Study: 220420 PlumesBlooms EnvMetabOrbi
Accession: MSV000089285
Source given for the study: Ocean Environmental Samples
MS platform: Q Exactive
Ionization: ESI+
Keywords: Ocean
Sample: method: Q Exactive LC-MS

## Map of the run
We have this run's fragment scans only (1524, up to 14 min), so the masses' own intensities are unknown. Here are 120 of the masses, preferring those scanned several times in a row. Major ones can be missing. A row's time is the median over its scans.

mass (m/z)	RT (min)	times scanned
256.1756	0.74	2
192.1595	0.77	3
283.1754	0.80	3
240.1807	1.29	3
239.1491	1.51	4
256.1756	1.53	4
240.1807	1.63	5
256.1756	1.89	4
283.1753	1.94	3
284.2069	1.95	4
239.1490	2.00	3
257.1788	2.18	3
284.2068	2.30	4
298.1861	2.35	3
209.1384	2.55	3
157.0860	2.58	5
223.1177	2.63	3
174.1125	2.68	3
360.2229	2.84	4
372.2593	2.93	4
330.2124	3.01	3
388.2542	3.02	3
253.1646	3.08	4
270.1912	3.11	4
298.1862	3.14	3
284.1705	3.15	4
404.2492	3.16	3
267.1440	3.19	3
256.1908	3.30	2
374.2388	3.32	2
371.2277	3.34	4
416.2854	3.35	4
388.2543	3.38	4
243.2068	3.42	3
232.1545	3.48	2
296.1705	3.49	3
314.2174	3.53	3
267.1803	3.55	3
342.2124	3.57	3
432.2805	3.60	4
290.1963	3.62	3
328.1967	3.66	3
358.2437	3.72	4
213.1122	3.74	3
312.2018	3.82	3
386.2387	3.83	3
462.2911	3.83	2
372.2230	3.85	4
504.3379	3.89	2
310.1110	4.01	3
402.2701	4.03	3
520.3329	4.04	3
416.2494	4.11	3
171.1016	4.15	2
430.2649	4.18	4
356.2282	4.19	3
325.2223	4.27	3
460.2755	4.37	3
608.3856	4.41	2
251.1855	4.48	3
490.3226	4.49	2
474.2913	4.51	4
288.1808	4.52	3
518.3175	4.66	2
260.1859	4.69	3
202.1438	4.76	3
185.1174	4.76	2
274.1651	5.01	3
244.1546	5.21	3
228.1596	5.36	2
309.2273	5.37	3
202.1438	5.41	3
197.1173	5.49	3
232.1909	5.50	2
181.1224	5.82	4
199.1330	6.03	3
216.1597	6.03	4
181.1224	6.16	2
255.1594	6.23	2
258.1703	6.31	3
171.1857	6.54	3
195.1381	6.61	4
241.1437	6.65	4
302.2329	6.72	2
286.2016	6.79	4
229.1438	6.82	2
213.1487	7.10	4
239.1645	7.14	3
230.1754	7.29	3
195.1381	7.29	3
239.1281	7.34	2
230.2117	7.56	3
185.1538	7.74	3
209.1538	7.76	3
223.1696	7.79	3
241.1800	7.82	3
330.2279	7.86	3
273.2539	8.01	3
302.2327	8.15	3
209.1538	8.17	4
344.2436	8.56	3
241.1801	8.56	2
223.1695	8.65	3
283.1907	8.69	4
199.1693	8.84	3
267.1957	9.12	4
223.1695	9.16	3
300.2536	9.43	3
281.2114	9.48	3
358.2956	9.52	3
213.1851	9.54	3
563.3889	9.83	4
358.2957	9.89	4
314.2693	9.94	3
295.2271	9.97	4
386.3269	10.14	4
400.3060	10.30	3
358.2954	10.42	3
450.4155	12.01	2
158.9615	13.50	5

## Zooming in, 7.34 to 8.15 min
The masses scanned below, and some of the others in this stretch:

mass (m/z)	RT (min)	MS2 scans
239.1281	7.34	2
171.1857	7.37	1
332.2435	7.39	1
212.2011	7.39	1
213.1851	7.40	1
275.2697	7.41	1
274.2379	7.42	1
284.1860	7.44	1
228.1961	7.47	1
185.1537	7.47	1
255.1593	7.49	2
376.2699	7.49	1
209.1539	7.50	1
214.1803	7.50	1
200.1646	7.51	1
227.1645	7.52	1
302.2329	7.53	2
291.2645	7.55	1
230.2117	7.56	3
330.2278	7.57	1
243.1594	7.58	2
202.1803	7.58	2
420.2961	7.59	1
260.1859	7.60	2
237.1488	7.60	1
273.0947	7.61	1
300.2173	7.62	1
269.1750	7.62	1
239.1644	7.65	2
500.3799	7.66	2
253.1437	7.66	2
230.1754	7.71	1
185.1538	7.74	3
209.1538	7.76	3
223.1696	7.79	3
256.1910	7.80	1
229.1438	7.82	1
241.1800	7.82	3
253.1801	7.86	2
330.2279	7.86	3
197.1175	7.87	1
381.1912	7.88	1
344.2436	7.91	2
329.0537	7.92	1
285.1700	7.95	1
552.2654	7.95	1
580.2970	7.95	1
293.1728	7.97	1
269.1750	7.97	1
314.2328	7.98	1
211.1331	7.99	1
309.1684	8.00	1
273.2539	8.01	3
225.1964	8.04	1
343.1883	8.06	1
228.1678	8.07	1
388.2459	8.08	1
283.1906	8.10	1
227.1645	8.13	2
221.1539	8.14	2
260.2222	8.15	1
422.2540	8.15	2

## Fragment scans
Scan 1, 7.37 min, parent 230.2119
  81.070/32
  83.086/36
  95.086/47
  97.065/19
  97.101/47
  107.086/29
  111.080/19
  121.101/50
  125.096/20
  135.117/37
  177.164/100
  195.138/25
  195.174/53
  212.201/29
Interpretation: Composition C13H28NO2+; not identified further. Likely class: Fatty Acyls.
Assigned peaks:
  81.070: C6H9+
  83.086: C6H11+ (C7H17NO2 lost)
  95.086: C7H11+
  97.065: C6H9O+
  97.101: C7H13+ (C6H15NO2 lost)
  107.086: C8H11+
  111.080: C7H11O+
  125.096: C8H13O+
  135.117: C10H15+
  177.164: C13H21+ (2 H2O + NH3 lost)
  195.174: C13H23O+ (H2O + NH3 lost)
  212.201: C13H26NO+ (H2O lost)

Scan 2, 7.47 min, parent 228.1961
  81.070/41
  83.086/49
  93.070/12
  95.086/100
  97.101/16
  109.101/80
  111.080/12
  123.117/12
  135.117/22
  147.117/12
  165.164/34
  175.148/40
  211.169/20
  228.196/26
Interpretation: Composition C13H26NO2+; not identified further. Likely class: Fatty Acyls.
Assigned peaks:
  81.070: C6H9+ (C7H17NO2 lost)
  83.086: C6H11+ (C7H15NO2 lost)
  93.070: C7H9+
  95.086: C7H11+ (C6H15NO2 lost)
  97.101: C7H13+ (C6H13NO2 lost)
  109.101: C8H13+ (C5H13NO2 lost)
  111.080: C7H11O+ (C6H15NO lost)
  123.117: C9H15+ (C4H11NO2 lost)
  135.117: C10H15+
  147.117: C11H15+
  165.164: C12H21+ (CH5NO2 lost)
  175.148: C13H19+ (2 H2O + NH3 lost)
  211.169: C13H23O2+ (NH3 lost)
  228.196: C13H26NO2+ (precursor)

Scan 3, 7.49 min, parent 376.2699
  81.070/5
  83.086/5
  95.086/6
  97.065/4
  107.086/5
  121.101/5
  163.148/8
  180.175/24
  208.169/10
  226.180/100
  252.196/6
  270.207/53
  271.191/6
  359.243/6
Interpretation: Composition C19H38NO6+; not identified further.
Assigned peaks:
  81.070: C6H9+
  83.086: C6H11+
  95.086: C7H11+
  97.065: C6H9O+
  107.086: C8H11+
  163.148: C12H19+
  180.175: C12H22N+ (C7H16O6 lost)
  226.180: C13H24NO2+ (C6H14O4 lost)
  270.207: C15H28NO3+ (C4H10O3 lost)
  271.191: C15H27O4+ (C4H11NO2 lost)
  359.243: C19H35O6+ (NH3 lost)

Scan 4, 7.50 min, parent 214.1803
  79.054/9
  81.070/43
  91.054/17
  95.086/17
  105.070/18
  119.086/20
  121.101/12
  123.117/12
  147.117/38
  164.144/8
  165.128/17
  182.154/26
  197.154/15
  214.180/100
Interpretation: Composition C12H24NO2+; not identified further.
Assigned peaks:
  79.054: C6H7+
  81.070: C6H9+ (C6H15NO2 lost)
  91.054: C7H7+
  95.086: C7H11+ (C5H13NO2 lost)
  105.070: C8H9+
  119.086: C9H11+
  123.117: C9H15+ (C3H9NO2 lost)
  147.117: C11H15+
  164.144: C11H18N+
  165.128: C11H17O+
  182.154: C11H20NO+ (CH4O lost)
  197.154: C12H21O2+ (NH3 lost)
  214.180: C12H24NO2+ (precursor)

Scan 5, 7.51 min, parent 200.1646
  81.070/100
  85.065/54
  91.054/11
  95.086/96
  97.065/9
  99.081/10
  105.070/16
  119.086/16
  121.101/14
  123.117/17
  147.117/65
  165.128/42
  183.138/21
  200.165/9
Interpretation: Composition C11H22NO2+; not identified further.
Assigned peaks:
  81.070: C6H9+ (C5H13NO2 lost)
  85.065: C5H9O+ (C6H13NO lost)
  91.054: C7H7+
  95.086: C7H11+ (C4H11NO2 lost)
  97.065: C6H9O+ (C5H13NO lost)
  99.081: C6H11O+ (C5H11NO lost)
  105.070: C8H9+
  119.086: C9H11+
  123.117: C9H15+ (C2H7NO2 lost)
  147.117: C11H15+ (2 H2O + NH3 lost)
  165.128: C11H17O+ (H2O + NH3 lost)
  183.138: C11H19O2+ (NH3 lost)
  200.165: C11H22NO2+ (precursor)

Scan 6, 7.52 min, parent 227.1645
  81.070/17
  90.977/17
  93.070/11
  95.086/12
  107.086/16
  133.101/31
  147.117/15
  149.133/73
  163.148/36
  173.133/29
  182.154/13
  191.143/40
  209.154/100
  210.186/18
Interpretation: Composition C13H23O3+; not identified further.
Assigned peaks:
  81.070: C6H9+ (C7H14O3 lost)
  93.070: C7H9+ (C6H14O3 lost)
  95.086: C7H11+ (C6H12O3 lost)
  107.086: C8H11+ (C5H12O3 lost)
  133.101: C10H13+
  147.117: C11H15+
  149.133: C11H17+ (C2H6O3 lost)
  163.148: C12H19+ (CH2O2 + H2O lost)
  173.133: C13H17+ (3 H2O lost)
  191.143: C13H19O+ (2 H2O lost)
  209.154: C13H21O2+ (H2O lost)

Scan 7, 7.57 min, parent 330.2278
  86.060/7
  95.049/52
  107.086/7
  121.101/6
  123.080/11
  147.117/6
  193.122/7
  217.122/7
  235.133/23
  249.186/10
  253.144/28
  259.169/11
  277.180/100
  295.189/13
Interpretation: C17H32NO5+; most likely C17H28O5 as [M+NH4]+. No structure assigned.
Assigned peaks:
  95.049: C6H7O+
  107.086: C8H11+
  147.117: C11H15+
  217.122: C14H17O2+
  235.133: C14H19O3+
  249.186: C16H25O2+
  253.144: C14H21O4+
  259.169: C17H23O2+
  277.180: C17H25O3+ (2 H2O + NH3 lost)

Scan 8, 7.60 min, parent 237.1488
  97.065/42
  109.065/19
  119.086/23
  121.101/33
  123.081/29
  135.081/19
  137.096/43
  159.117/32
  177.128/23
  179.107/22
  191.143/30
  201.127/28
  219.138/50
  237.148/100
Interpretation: Level 3: related to the [M+H-2H2O]+ ion of Dihydroartemisinin, CC1CCC2C(C)C(O)OC3OC4(C)CCC1C32OO4, with -C (-12.0000 Da). Ion formula C14H21O3+. The link is tentative.
Assigned peaks:
  97.065: C6H9O+ (C8H12O2 lost)
  109.065: C7H9O+ (C7H12O2 lost)
  119.086: C9H11+ (C5H10O3 lost)
  135.081: C9H11O+ (C5H10O2 lost)
  137.096: C9H13O+ (C5H8O2 lost)
  159.117: C12H15+ (C2H6O3 lost)
  177.128: C12H17O+ (C2H4O2 lost)
  179.107: C11H15O2+ (C3H6O lost)
  191.143: C13H19O+ (CH2O2 lost)
  201.127: C14H17O+ (2 H2O lost)
  219.138: C14H19O2+ (H2O lost)
  237.148: C14H21O3+ (precursor)

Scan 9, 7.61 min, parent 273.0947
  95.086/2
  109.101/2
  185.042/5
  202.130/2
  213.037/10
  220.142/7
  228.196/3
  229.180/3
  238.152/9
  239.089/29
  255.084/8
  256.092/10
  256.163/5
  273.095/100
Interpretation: Formula candidates: C10H18NaO7+ 0.63; C16H17O2S+ 0.31. The first would be C10H18O7 as [M+Na]+. Assuming C10H18NaO7+: assigned ions: 255.084 C10H16NaO6+, 213.037 C7H10NaO6+, 185.042 C6H10NaO5+, 109.101 C8H13+, 95.086 C7H11+. Neutral losses: H2O to 255.084.

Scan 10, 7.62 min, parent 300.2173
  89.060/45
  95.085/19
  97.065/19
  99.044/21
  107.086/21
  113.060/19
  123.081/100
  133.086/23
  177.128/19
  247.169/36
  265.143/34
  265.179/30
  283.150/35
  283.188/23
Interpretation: Composition C16H30NO4+; not identified further.
Assigned peaks:
  95.085: C7H11+
  97.065: C6H9O+
  99.044: C5H7O2+
  107.086: C8H11+ (C8H19NO4 lost)
  113.060: C6H9O2+ (C10H21NO2 lost)
  247.169: C16H23O2+ (2 H2O + NH3 lost)

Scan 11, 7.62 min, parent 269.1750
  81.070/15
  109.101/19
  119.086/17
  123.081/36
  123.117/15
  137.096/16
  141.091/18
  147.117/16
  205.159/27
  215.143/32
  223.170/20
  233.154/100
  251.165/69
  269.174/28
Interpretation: Composition C15H25O4+; not identified further.
Assigned peaks:
  81.070: C6H9+ (C9H16O4 lost)
  109.101: C8H13+ (C7H12O4 lost)
  119.086: C9H11+ (C6H14O4 lost)
  123.117: C9H15+ (C6H10O4 lost)
  137.096: C9H13O+ (C6H12O3 lost)
  141.091: C8H13O2+ (C7H12O2 lost)
  147.117: C11H15+ (C4H10O4 lost)
  205.159: C14H21O+ (CH2O2 + H2O lost)
  215.143: C15H19O+ (3 H2O lost)
  223.170: C14H23O2+ (CH2O2 lost)
  233.154: C15H21O2+ (2 H2O lost)
  251.165: C15H23O3+ (H2O lost)
  269.174: C15H25O4+ (precursor)

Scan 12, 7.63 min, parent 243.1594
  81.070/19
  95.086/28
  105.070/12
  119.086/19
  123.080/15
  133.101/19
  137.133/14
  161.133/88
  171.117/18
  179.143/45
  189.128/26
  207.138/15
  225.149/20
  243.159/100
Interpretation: Composition C13H23O4+; not identified further. Likely class: Fatty Acyls.
Assigned peaks:
  81.070: C6H9+ (C7H14O4 lost)
  95.086: C7H11+ (C6H12O4 lost)
  105.070: C8H9+
  119.086: C9H11+
  133.101: C10H13+
  137.133: C10H17+ (C3H6O4 lost)
  161.133: C12H17+
  171.117: C13H15+
  179.143: C12H19O+ (CH2O2 + H2O lost)
  189.128: C13H17O+ (3 H2O lost)
  207.138: C13H19O2+ (2 H2O lost)
  225.149: C13H21O3+ (H2O lost)
  243.159: C13H23O4+ (precursor)

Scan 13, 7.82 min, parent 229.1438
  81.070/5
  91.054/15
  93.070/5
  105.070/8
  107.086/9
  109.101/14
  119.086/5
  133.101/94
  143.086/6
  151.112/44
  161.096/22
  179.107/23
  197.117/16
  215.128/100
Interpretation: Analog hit: 10-Methoxy-10-oxodecanoic acid | COC(=O)CCCCCCCCC(=O)O | [M+H]+ | delta +12.0000 | +C. Formula C12H20O4, [M+H]+. The formula is firmer than the structure.
Assigned peaks:
  81.070: C6H9+ (C6H12O4 lost)
  91.054: C7H7+
  93.070: C7H9+ (C5H12O4 lost)
  105.070: C8H9+
  107.086: C8H11+ (C4H10O4 lost)
  109.101: C8H13+ (C4H8O4 lost)
  119.086: C9H11+
  133.101: C10H13+
  143.086: C11H11+
  151.112: C10H15O+ (C2H6O3 lost)
  161.096: C11H13O+
  179.107: C11H15O2+
  197.117: C11H17O3+ (CH4O lost)
  215.128: C11H19O4+ (CH2 lost)

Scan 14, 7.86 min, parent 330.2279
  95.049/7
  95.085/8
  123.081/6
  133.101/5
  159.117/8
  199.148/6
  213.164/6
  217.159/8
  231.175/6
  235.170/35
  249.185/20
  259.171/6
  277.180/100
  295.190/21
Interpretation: Composition C17H32NO5+; not identified further.
Assigned peaks:
  95.049: C6H7O+
  95.085: C7H11+
  133.101: C10H13+
  159.117: C12H15+
  199.148: C15H19+
  213.164: C16H21+
  217.159: C15H21O+
  231.175: C16H23O+
  235.170: C15H23O2+
  249.185: C16H25O2+
  277.180: C17H25O3+ (2 H2O + NH3 lost)
  295.190: C17H27O4+ (H2O + NH3 lost)

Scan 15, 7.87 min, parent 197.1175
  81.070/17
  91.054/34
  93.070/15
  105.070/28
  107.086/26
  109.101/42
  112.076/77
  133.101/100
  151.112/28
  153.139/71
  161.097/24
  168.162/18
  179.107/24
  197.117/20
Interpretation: Composition C11H17O3+; not identified further.
Assigned peaks:
  81.070: C6H9+ (C5H8O3 lost)
  91.054: C7H7+ (C4H10O3 lost)
  93.070: C7H9+ (C4H8O3 lost)
  105.070: C8H9+ (C3H8O3 lost)
  107.086: C8H11+ (C3H6O3 lost)
  109.101: C8H13+ (C3H4O3 lost)
  133.101: C10H13+ (CH2O2 + H2O lost)
  151.112: C10H15O+ (CH2O2 lost)
  161.097: C11H13O+ (2 H2O lost)
  179.107: C11H15O2+ (H2O lost)
  197.117: C11H17O3+ (precursor)

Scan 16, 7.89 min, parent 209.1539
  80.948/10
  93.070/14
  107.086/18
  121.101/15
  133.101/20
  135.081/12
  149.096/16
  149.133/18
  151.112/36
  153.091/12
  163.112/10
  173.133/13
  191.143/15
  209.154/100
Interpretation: Composition C13H21O2+; not identified further.
Assigned peaks:
  93.070: C7H9+ (C6H12O2 lost)
  107.086: C8H11+ (C5H10O2 lost)
  133.101: C10H13+ (C3H8O2 lost)
  135.081: C9H11O+ (C4H10O lost)
  149.096: C10H13O+ (C3H8O lost)
  149.133: C11H17+ (C2H4O2 lost)
  151.112: C10H15O+ (C3H6O lost)
  153.091: C9H13O2+ (C4H8 lost)
  163.112: C11H15O+ (C2H6O lost)
  173.133: C13H17+ (2 H2O lost)
  191.143: C13H19O+ (H2O lost)
  209.154: C13H21O2+ (precursor)

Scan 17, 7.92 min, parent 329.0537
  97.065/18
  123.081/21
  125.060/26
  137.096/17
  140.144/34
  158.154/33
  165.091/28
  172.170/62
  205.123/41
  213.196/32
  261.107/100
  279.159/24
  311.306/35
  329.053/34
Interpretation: Low-mass fragments fit 137.096 C9H13O+, 125.060 C7H9O2+, 97.065 C6H9O+.

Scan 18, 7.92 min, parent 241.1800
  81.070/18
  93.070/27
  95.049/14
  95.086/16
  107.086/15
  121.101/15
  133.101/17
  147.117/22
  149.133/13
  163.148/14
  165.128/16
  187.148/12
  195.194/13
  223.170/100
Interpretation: Level 3: related to FA 18:2;O, with -C4H8 (-56.0626 Da). Formula C14H24O3, [M+H]+. The formula is firmer than the structure.
Assigned peaks:
  81.070: C6H9+ (C8H16O3 lost)
  93.070: C7H9+ (C7H16O3 lost)
  95.049: C6H7O+ (C8H18O2 lost)
  95.086: C7H11+ (C7H14O3 lost)
  107.086: C8H11+ (C6H14O3 lost)
  147.117: C11H15+
  149.133: C11H17+ (C3H8O3 lost)
  163.148: C12H19+ (C2H6O3 lost)
  165.128: C11H17O+ (C3H8O2 lost)
  187.148: C14H19+ (3 H2O lost)
  223.170: C14H23O2+ (H2O lost)

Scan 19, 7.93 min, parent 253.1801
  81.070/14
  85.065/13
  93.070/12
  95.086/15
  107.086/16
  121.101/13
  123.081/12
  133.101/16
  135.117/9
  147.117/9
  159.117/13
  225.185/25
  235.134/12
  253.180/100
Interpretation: Composition C15H25O3+; not identified further.
Assigned peaks:
  81.070: C6H9+ (C9H16O3 lost)
  85.065: C5H9O+ (C10H16O2 lost)
  93.070: C7H9+ (C8H16O3 lost)
  95.086: C7H11+ (C8H14O3 lost)
  107.086: C8H11+ (C7H14O3 lost)
  133.101: C10H13+ (C5H12O3 lost)
  135.117: C10H15+ (C5H10O3 lost)
  147.117: C11H15+ (C4H10O3 lost)
  159.117: C12H15+
  225.185: C14H25O2+ (CO lost)
  253.180: C15H25O3+ (precursor)

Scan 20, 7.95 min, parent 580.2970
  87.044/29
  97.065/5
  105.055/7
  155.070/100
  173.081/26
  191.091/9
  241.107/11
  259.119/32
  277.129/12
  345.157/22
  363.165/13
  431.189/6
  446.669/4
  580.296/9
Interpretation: C26H46NO13+; most likely C26H42O13 as [M+NH4]+. No structure assigned. Likely class: Carboxylic acids and derivatives.
Candidates for C26H42O13 [M+NH4]+, with the chance of each:
  CCOC(=O)CC(C)OC(=O)CC(C)OC(=O)CC(C)OC(=O)CC(C)OC(=O)CC(C)OC(=O)CC(C)O (in silico): 13%
  not listed: 87%
Assigned peaks:
  87.044: C4H7O2+
  97.065: C6H9O+
  105.055: C4H9O3+
  155.070: C8H11O3+
  173.081: C8H13O4+
  191.091: C8H15O5+
  241.107: C12H17O5+
  259.119: C12H19O6+
  277.129: C12H21O7+
  363.165: C16H27O9+
  580.296: C26H46NO13+ (precursor)

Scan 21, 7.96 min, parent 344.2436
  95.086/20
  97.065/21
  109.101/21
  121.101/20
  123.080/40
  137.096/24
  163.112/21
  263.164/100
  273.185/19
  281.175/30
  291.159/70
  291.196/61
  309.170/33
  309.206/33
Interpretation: C18H34NO5+; most likely C18H30O5 as [M+NH4]+. No structure assigned.
Assigned peaks:
  95.086: C7H11+
  97.065: C6H9O+
  109.101: C8H13+
  137.096: C9H13O+
  163.112: C11H15O+
  263.164: C16H23O3+
  273.185: C18H25O2+
  281.175: C16H25O4+
  291.196: C18H27O3+ (2 H2O + NH3 lost)
  309.206: C18H29O4+ (H2O + NH3 lost)

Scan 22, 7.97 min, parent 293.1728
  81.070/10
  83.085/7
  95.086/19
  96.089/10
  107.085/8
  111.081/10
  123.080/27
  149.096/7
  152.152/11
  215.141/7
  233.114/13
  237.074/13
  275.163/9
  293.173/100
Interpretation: Tentative composition C15H26NaO4+.
Assigned peaks:
  81.070: C6H9+
  83.085: C6H11+
  95.086: C7H11+ (C8H15NaO4 lost)
  107.085: C8H11+ (C7H15NaO4 lost)
  111.081: C7H11O+ (C8H15NaO3 lost)
  149.096: C10H13O+
  215.141: C13H20NaO+ (C2H6O3 lost)
  293.173: C15H26NaO4+ (precursor)

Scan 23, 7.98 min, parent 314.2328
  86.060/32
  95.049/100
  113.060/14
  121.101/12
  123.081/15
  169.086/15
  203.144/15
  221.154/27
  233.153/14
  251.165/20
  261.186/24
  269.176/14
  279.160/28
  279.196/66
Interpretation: Composition C17H32NO4+; not identified further.
Assigned peaks:
  95.049: C6H7O+
  113.060: C6H9O2+
  169.086: C9H13O3+ (C8H19NO lost)
  203.144: C14H19O+
  221.154: C14H21O2+
  251.165: C15H23O3+
  261.186: C17H25O2+ (2 H2O + NH3 lost)
  269.176: C15H25O4+ (C2H7N lost)
  279.196: C17H27O3+ (H2O + NH3 lost)

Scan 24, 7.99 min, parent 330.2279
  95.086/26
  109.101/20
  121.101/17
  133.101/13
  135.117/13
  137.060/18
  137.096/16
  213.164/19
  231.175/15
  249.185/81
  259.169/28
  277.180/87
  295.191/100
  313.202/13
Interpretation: Composition C17H32NO5+; not identified further.
Assigned peaks:
  95.086: C7H11+
  109.101: C8H13+
  133.101: C10H13+
  135.117: C10H15+ (C7H17NO5 lost)
  137.060: C8H9O2+
  137.096: C9H13O+ (C8H19NO4 lost)
  213.164: C16H21+
  231.175: C16H23O+
  249.185: C16H25O2+
  259.169: C17H23O2+
  277.180: C17H25O3+ (2 H2O + NH3 lost)
  295.191: C17H27O4+ (H2O + NH3 lost)
  313.202: C17H29O5+ (NH3 lost)

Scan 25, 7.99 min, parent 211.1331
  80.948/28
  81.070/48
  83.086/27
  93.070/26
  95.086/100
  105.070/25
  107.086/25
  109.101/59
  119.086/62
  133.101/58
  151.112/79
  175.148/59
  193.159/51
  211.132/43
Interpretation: Composition C12H19O3+; not identified further.
Assigned peaks:
  81.070: C6H9+ (C6H10O3 lost)
  83.086: C6H11+ (C6H8O3 lost)
  93.070: C7H9+ (C5H10O3 lost)
  95.086: C7H11+ (C5H8O3 lost)
  105.070: C8H9+ (C4H10O3 lost)
  107.086: C8H11+ (C4H8O3 lost)
  109.101: C8H13+ (C4H6O3 lost)
  119.086: C9H11+ (C3H8O3 lost)
  133.101: C10H13+ (C2H6O3 lost)
  151.112: C10H15O+ (C2H4O2 lost)
  211.132: C12H19O3+ (precursor)

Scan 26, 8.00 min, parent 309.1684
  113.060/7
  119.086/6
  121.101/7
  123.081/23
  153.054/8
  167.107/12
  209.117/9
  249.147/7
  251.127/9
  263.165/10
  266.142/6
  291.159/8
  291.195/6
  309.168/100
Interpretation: Neutral losses: H2O to 291.159, C2H4O2 to 249.147. Low-mass fragments fit 153.054 C8H9O3+, 119.086 C9H11+, 113.060 C6H9O2+.

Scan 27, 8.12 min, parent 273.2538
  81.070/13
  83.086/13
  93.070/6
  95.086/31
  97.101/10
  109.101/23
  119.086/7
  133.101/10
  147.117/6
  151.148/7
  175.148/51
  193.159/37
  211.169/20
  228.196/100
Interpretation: Formula candidates: C15H33N2O2+ 0.19. Neutral losses: C2H7N to 228.196. Low-mass fragments fit 151.148 C11H19+, 109.101 C8H13+, 97.101 C7H13+, 95.086 C7H11+, 83.086 C6H11+, 81.070 C6H9+.

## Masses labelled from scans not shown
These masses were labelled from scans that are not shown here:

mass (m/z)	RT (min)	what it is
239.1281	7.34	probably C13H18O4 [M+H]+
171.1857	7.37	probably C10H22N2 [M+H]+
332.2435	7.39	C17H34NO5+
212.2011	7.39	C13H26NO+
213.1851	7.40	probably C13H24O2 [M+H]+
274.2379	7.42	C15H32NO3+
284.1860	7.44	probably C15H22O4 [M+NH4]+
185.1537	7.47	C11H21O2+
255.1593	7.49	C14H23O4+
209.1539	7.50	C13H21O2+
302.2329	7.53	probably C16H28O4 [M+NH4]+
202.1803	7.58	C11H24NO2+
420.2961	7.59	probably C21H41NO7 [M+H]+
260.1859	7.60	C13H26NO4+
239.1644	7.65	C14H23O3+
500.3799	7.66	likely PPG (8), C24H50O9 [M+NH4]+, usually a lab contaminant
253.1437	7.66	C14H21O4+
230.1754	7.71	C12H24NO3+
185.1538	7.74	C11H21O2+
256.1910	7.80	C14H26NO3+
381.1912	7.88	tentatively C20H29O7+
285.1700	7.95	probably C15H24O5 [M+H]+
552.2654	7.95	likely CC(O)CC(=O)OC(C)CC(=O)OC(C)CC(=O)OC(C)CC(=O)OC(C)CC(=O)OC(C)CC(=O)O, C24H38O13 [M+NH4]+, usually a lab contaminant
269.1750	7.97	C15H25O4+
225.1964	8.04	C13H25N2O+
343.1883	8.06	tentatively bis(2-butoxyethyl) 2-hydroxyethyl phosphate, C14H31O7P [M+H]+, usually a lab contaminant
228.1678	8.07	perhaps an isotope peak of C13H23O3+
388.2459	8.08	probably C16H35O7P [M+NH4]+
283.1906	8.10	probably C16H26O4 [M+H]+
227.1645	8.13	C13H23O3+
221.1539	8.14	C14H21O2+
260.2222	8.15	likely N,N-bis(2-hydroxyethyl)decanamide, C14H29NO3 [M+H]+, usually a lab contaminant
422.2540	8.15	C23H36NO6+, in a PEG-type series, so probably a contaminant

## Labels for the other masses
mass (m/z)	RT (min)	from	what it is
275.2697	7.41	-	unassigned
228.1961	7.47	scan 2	C13H26NO2+
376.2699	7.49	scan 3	C19H38NO6+
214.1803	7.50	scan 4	C12H24NO2+
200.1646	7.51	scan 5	C11H22NO2+
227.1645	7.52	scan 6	C13H23O3+
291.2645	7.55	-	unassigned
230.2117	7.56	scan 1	C13H28NO2+
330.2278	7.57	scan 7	probably C17H28O5 [M+NH4]+
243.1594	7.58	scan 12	C13H23O4+
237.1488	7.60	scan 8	C14H21O3+
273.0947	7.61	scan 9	unassigned
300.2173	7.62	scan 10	C16H30NO4+
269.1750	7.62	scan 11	C15H25O4+
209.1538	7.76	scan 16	C13H21O2+
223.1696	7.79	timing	probably [M+H-H2O]+ of the molecule that gives 241.1800 (C14H24O3)
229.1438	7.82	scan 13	probably C12H20O4 [M+H]+
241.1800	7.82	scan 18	probably C14H24O3 [M+H]+
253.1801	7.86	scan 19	C15H25O3+
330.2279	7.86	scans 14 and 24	C17H32NO5+
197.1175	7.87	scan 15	C11H17O3+
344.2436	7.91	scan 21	probably C18H30O5 [M+NH4]+
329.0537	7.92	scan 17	unassigned
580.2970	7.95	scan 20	probably C26H42O13 [M+NH4]+
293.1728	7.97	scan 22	tentatively C15H26NaO4+
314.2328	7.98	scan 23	C17H32NO4+
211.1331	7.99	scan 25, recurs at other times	C12H19O3+ (perhaps background, or a peak's tail)
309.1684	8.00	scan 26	unassigned
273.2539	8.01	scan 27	unassigned

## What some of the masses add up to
- At 7.82 min, 2 masses probably come from one molecule, C14H24O3: 241.1800 [M+H]+ and 223.1696 [M+H-H2O]+.